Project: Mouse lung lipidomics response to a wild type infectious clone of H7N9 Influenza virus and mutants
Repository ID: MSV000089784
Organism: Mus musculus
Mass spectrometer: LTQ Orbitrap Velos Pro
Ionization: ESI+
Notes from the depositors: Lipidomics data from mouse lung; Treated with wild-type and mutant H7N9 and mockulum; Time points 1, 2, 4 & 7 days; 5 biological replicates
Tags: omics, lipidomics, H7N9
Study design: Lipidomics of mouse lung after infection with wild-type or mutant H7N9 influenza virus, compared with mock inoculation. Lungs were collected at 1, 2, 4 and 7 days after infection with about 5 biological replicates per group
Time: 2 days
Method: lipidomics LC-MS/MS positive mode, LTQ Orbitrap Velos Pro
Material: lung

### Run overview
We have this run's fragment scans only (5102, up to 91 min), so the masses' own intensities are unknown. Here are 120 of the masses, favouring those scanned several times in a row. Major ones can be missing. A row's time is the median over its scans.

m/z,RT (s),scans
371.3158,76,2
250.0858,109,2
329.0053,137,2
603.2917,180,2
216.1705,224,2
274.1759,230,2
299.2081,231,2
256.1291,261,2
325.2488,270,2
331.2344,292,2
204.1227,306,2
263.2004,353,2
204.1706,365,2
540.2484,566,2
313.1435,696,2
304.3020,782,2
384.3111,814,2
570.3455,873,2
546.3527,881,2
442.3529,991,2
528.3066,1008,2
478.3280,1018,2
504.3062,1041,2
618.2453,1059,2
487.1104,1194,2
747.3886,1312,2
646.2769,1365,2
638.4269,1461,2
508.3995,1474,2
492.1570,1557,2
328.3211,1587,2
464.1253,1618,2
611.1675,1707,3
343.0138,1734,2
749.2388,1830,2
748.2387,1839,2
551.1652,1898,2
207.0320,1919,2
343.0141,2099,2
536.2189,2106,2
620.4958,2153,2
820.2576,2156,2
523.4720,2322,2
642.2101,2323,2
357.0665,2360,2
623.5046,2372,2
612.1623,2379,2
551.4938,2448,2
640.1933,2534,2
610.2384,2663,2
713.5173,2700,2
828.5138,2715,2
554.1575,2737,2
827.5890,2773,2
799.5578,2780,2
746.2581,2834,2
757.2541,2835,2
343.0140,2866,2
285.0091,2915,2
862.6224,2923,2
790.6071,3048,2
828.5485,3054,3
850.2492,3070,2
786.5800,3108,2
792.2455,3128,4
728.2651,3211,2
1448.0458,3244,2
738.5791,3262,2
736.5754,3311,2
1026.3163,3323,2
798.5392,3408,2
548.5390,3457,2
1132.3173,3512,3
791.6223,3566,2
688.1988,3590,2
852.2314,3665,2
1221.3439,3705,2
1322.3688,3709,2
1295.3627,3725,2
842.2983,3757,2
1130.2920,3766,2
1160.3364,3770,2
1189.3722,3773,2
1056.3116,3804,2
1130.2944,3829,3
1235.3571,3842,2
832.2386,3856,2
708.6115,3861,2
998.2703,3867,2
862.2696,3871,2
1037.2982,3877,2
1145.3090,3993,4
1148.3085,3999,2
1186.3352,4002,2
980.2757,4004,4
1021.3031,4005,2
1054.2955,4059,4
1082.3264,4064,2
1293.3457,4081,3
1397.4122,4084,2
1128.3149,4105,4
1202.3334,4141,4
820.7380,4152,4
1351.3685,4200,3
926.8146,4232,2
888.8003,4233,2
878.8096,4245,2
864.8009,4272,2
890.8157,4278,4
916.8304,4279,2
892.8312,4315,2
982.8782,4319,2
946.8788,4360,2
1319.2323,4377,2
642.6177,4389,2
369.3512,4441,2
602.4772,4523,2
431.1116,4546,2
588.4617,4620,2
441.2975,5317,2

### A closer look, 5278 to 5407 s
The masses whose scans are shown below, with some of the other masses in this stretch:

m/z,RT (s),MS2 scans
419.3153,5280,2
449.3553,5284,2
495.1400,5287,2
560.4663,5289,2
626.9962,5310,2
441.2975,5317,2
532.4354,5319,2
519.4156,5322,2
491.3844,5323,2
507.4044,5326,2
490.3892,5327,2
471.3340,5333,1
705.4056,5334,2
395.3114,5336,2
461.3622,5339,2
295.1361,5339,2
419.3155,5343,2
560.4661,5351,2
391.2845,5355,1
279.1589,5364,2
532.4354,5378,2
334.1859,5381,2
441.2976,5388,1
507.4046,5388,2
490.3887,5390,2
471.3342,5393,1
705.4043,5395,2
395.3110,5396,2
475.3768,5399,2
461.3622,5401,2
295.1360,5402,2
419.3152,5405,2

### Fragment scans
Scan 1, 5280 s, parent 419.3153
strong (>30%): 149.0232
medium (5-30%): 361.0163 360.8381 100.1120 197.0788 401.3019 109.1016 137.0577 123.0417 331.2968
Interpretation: Tentatively Diisononyl phthalate, CC(C)CCCCCCOC(=O)c1ccccc1C(=O)OCCCCCCC(C)C or a related isomer (C26H42O4, [M+H]+).
Candidates for C26H42O4 [M+H]+, with the chance of each:
0.50 Diisononyl phthalate, CC(C)CCCCCCOC(=O)c1ccccc1C(=O)OCCCCCCC(C)C
0.50 other
Peak assignments:
149.0232 C8H5O3+
109.1016 C8H13+

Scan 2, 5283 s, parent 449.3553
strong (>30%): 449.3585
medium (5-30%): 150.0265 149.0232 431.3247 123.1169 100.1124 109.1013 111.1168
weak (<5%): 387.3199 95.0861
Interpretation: Small ions: 123.1169 C9H15+, 111.1168 C8H15+, 109.1013 C8H13+, 100.1124 C6H14N+, 95.0861 C7H11+.

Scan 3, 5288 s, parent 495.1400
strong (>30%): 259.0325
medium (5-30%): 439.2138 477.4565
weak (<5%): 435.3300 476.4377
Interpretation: Ranked ion formulas (unconfirmed): C25H23N2O9+, score 0.09.

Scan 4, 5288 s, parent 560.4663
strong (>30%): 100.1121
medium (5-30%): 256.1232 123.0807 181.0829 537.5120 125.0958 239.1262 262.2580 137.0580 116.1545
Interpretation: Best ion formula, uncertain: C35H62NO4+. A better scan would help confirm this.
Peak assignments:
125.0958 C8H13O+
123.0807 C8H11O+
100.1121 C6H14N+

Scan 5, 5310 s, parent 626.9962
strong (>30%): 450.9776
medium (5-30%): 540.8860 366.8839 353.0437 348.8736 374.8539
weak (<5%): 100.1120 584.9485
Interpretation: Reads as inorganic or metal-containing ion.

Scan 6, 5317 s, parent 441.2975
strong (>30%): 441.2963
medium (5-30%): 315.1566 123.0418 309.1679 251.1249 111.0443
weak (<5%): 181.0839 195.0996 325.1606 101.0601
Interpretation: Best ion formula, uncertain: C26H42NaO4+. Likely class: Benzene and substituted derivatives.
Candidates for C26H42O4 [M+Na]+, with the chance of each:
0.38 Diisononyl phthalate, CC(C)CCCCCCOC(=O)c1ccccc1C(=O)OCCCCCCC(C)C
0.62 other
Peak assignments:
441.2963 C26H42NaO4+ (precursor)
315.1566 C17H24NaO4+
251.1249 C12H20NaO4+
195.0996 C9H16NaO3+
181.0839 C8H14NaO3+
123.0418 C5H8NaO2+
111.0443 C6H7O2+
101.0601 C5H9O2+

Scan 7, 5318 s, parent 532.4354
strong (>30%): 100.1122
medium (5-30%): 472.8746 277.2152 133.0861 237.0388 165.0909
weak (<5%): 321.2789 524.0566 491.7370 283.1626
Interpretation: Best ion formula, uncertain: C33H58NO4+. A better scan would help confirm this.
Peak assignments:
321.2789 C21H37O2+
277.2152 C18H29O2+
165.0909 C10H13O2+
100.1122 C6H14N+

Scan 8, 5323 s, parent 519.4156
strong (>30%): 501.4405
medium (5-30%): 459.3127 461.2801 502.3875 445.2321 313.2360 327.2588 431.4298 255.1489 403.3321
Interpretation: Best ion formula, uncertain: C31H55N2O4+. A better scan would help confirm this.

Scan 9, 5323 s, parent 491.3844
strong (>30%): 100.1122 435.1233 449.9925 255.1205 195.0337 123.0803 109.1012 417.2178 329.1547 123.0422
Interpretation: Small ions: 123.0803 C8H11O+, 109.1012 C8H13+, 100.1122 C6H14N+.

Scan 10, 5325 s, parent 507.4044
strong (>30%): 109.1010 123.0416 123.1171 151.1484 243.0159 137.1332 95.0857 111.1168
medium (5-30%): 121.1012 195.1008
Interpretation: Best ion formula, uncertain: C31H55O5+.
Peak assignments:
195.1008 C11H15O3+
151.1484 C11H19+
137.1332 C10H17+
123.1171 C9H15+
121.1012 C9H13+
111.1168 C8H15+
109.1010 C8H13+
95.0857 C7H11+

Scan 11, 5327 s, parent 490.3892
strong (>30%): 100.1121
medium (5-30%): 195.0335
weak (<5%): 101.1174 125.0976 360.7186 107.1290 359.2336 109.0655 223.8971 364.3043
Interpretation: Best ion formula, uncertain: C30H52NO4+. A better scan would help confirm this.
Candidates for C30H48O4 [M+NH4]+, with the chance of each:
0.07 Pomolic acid, CC1CCC2(C(=O)O)CCC3(C)C(=CCC4C5(C)CCC(O)C(C)(C)C5CCC43C)C2C1(C)O
0.03 Echinocystic acid, CC1(C)CCC2(C(=O)O)C(O)CC3(C)C(=CCC4C5(C)CCC(O)C(C)(C)C5CCC43C)C2C1
0.90 other
Peak assignments:
100.1121 C6H14N+

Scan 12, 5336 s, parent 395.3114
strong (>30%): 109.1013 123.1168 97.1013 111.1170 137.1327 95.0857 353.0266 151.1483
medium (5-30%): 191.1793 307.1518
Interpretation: Small ions: 151.1483 C11H19+, 137.1327 C10H17+, 123.1168 C9H15+, 111.1170 C8H15+, 109.1013 C8H13+, 97.1013 C7H13+, 95.0857 C7H11+.

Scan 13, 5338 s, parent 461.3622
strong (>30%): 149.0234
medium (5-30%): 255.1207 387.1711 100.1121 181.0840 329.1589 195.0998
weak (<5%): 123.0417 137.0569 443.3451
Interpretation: Likely formula C29H48O4 ([M+H]+, ion C29H49O4+). Likely class: Benzene and substituted derivatives. A better scan would help confirm this.
Candidates for C29H48O4 [M+H]+, with the chance of each:
0.13 1-O-decyl 2-O-undecyl benzene-1,2-dicarboxylate, CCCCCCCCCCCOC(=O)c1ccccc1C(=O)OCCCCCCCCCC
0.08 2-henicosoxycarbonylbenzoic acid, CCCCCCCCCCCCCCCCCCCCCOC(=O)c1ccccc1C(=O)O
0.79 other
Peak assignments:
149.0234 C8H5O3+

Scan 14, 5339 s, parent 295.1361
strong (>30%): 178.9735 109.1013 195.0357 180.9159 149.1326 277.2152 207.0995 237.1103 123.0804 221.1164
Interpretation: Small ions: 149.1326 C11H17+, 123.0804 C8H11O+, 109.1013 C8H13+.

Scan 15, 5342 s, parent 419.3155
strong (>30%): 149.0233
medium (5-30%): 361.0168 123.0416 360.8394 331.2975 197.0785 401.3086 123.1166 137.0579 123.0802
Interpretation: Tentatively Diisononyl phthalate, CC(C)CCCCCCOC(=O)c1ccccc1C(=O)OCCCCCCC(C)C or a related isomer (C26H42O4, [M+H]+).
Candidates for C26H42O4 [M+H]+, with the chance of each:
0.49 Diisononyl phthalate, CC(C)CCCCCCOC(=O)c1ccccc1C(=O)OCCCCCCC(C)C
0.51 other
Peak assignments:
149.0233 C8H5O3+
123.1166 C9H15+
123.0802 C8H11O+

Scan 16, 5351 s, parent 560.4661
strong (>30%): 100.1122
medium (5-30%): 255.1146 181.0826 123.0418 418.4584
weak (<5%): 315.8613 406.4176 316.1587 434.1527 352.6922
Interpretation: Best ion formula, uncertain: C35H62NO4+. A better scan would help confirm this.
Peak assignments:
100.1122 C6H14N+

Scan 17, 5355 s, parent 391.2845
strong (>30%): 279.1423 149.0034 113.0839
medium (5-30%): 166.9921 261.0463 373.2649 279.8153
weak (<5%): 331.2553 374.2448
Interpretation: Best ion formula, uncertain: C24H39O4+. A better scan would help confirm this. Much of the strong signal is not assigned to this ion.

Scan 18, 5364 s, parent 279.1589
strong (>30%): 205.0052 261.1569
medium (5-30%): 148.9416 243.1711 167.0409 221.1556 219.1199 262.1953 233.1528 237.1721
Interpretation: The ion is C16H23O4+. A better scan would help confirm this. Much of the strong signal is not assigned to this ion.

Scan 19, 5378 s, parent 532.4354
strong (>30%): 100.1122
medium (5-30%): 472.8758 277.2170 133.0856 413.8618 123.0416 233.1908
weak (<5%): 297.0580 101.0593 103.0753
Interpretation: Best ion formula, uncertain: C33H58NO4+. A better scan would help confirm this.
Peak assignments:
277.2170 C18H29O2+
233.1908 C16H25O+
103.0753 C5H11O2+
101.0593 C5H9O2+
100.1122 C6H14N+

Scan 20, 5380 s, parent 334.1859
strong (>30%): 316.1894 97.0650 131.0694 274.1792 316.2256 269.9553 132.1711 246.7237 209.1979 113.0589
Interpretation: Best ion formula, uncertain: C15H28NO7+. The call may need more than this one scan.

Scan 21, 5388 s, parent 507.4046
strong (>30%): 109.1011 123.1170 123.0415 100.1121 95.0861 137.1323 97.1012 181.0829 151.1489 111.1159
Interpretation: Best ion formula, uncertain: C31H55O5+.

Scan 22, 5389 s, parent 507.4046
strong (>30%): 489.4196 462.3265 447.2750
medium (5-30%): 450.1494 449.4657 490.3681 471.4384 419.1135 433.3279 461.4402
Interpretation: Best ion formula, uncertain: C31H55O5+. A better scan would help confirm this. Much of the strong signal is not assigned to this ion.

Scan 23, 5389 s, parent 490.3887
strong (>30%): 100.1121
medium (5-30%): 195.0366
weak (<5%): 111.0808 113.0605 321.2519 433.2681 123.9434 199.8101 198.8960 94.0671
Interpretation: Best ion formula, uncertain: C30H52NO4+. A better scan would help confirm this.
Peak assignments:
113.0605 C6H9O2+
111.0808 C7H11O+
100.1121 C6H14N+

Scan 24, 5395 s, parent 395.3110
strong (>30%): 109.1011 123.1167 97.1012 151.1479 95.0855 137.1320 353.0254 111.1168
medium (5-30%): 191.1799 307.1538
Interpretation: Small ions: 151.1479 C11H19+, 137.1320 C10H17+, 123.1167 C9H15+, 111.1168 C8H15+, 109.1011 C8H13+, 97.1012 C7H13+, 95.0855 C7H11+.

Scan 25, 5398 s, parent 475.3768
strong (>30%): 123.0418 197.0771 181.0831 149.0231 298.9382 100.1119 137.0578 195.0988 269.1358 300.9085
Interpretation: Best ion formula, uncertain: C30H51O4+. This ion alone may not settle the call.

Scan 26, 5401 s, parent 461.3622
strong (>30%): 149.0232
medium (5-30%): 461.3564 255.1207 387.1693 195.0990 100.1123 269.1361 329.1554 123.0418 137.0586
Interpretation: Likely formula C29H48O4 ([M+H]+, ion C29H49O4+). Likely class: Benzene and substituted derivatives. A better scan would help confirm this.
Candidates for C29H48O4 [M+H]+, with the chance of each:
0.15 1-O-decyl 2-O-undecyl benzene-1,2-dicarboxylate, CCCCCCCCCCCOC(=O)c1ccccc1C(=O)OCCCCCCCCCC
0.05 2-henicosoxycarbonylbenzoic acid, CCCCCCCCCCCCCCCCCCCCCOC(=O)c1ccccc1C(=O)O
0.80 other
Peak assignments:
149.0232 C8H5O3+

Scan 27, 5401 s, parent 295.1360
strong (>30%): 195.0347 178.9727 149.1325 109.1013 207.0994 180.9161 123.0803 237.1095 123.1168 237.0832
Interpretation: Small ions: 149.1325 C11H17+, 123.1168 C9H15+, 123.0803 C8H11O+, 109.1013 C8H13+.

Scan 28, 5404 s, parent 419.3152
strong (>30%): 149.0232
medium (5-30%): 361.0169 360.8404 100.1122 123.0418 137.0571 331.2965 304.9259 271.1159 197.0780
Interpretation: Tentatively Diisononyl phthalate, CC(C)CCCCCCOC(=O)c1ccccc1C(=O)OCCCCCCC(C)C or a related isomer (C26H42O4, [M+H]+).
Candidates for C26H42O4 [M+H]+, with the chance of each:
0.49 Diisononyl phthalate, CC(C)CCCCCCOC(=O)c1ccccc1C(=O)OCCCCCCC(C)C
0.51 other
Peak assignments:
149.0232 C8H5O3+

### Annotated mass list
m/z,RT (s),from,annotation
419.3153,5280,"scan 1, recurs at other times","tentatively Diisononyl phthalate or an isomer, C26H42O4 [M+H]+, usually a lab contaminant (perhaps background, or a peak's tail)"
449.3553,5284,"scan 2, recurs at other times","unassigned (perhaps background, or a peak's tail)"
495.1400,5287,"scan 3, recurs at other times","unassigned (perhaps background, or a peak's tail)"
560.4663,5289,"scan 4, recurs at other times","tentatively C35H62NO4+ (perhaps background, or a peak's tail)"
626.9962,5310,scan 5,probably an inorganic or metal-containing ion
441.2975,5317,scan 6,tentatively C26H42NaO4+
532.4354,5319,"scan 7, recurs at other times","tentatively C33H58NO4+ (perhaps background, or a peak's tail)"
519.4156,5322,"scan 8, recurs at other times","tentatively C31H55N2O4+ (perhaps background, or a peak's tail)"
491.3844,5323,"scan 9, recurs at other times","unassigned (perhaps background, or a peak's tail)"
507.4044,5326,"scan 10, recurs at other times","tentatively C31H55O5+ (perhaps background, or a peak's tail)"
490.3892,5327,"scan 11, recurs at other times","tentatively C30H52NO4+ (perhaps background, or a peak's tail)"
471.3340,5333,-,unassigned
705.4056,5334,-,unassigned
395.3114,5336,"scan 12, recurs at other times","unassigned (perhaps background, or a peak's tail)"
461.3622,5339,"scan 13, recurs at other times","probably C29H48O4 [M+H]+ (perhaps background, or a peak's tail)"
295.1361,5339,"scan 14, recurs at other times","unassigned (perhaps background, or a peak's tail)"
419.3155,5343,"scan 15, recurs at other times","tentatively Diisononyl phthalate or an isomer, C26H42O4 [M+H]+, usually a lab contaminant (perhaps background, or a peak's tail)"
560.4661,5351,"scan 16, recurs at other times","tentatively C35H62NO4+ (perhaps background, or a peak's tail)"
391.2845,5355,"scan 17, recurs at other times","tentatively C24H39O4+ (the spectrum may be mixed) (perhaps background, or a peak's tail)"
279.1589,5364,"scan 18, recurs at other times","probably C16H23O4+ (the spectrum may be mixed) (perhaps background, or a peak's tail)"
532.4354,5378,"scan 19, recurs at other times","tentatively C33H58NO4+ (perhaps background, or a peak's tail)"
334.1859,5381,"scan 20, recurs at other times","tentatively C15H28NO7+ (perhaps background, or a peak's tail)"
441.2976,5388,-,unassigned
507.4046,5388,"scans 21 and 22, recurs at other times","tentatively C31H55O5+ (perhaps background, or a peak's tail)"
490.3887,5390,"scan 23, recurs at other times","tentatively C30H52NO4+ (perhaps background, or a peak's tail)"
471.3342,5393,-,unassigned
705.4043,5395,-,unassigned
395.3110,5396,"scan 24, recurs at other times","unassigned (perhaps background, or a peak's tail)"
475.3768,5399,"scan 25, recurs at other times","tentatively C30H51O4+ (perhaps background, or a peak's tail)"
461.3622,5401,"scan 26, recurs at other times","probably C29H48O4 [M+H]+ (perhaps background, or a peak's tail)"
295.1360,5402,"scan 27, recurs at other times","unassigned (perhaps background, or a peak's tail)"
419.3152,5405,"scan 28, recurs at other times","tentatively Diisononyl phthalate or an isomer, C26H42O4 [M+H]+, usually a lab contaminant (perhaps background, or a peak's tail)"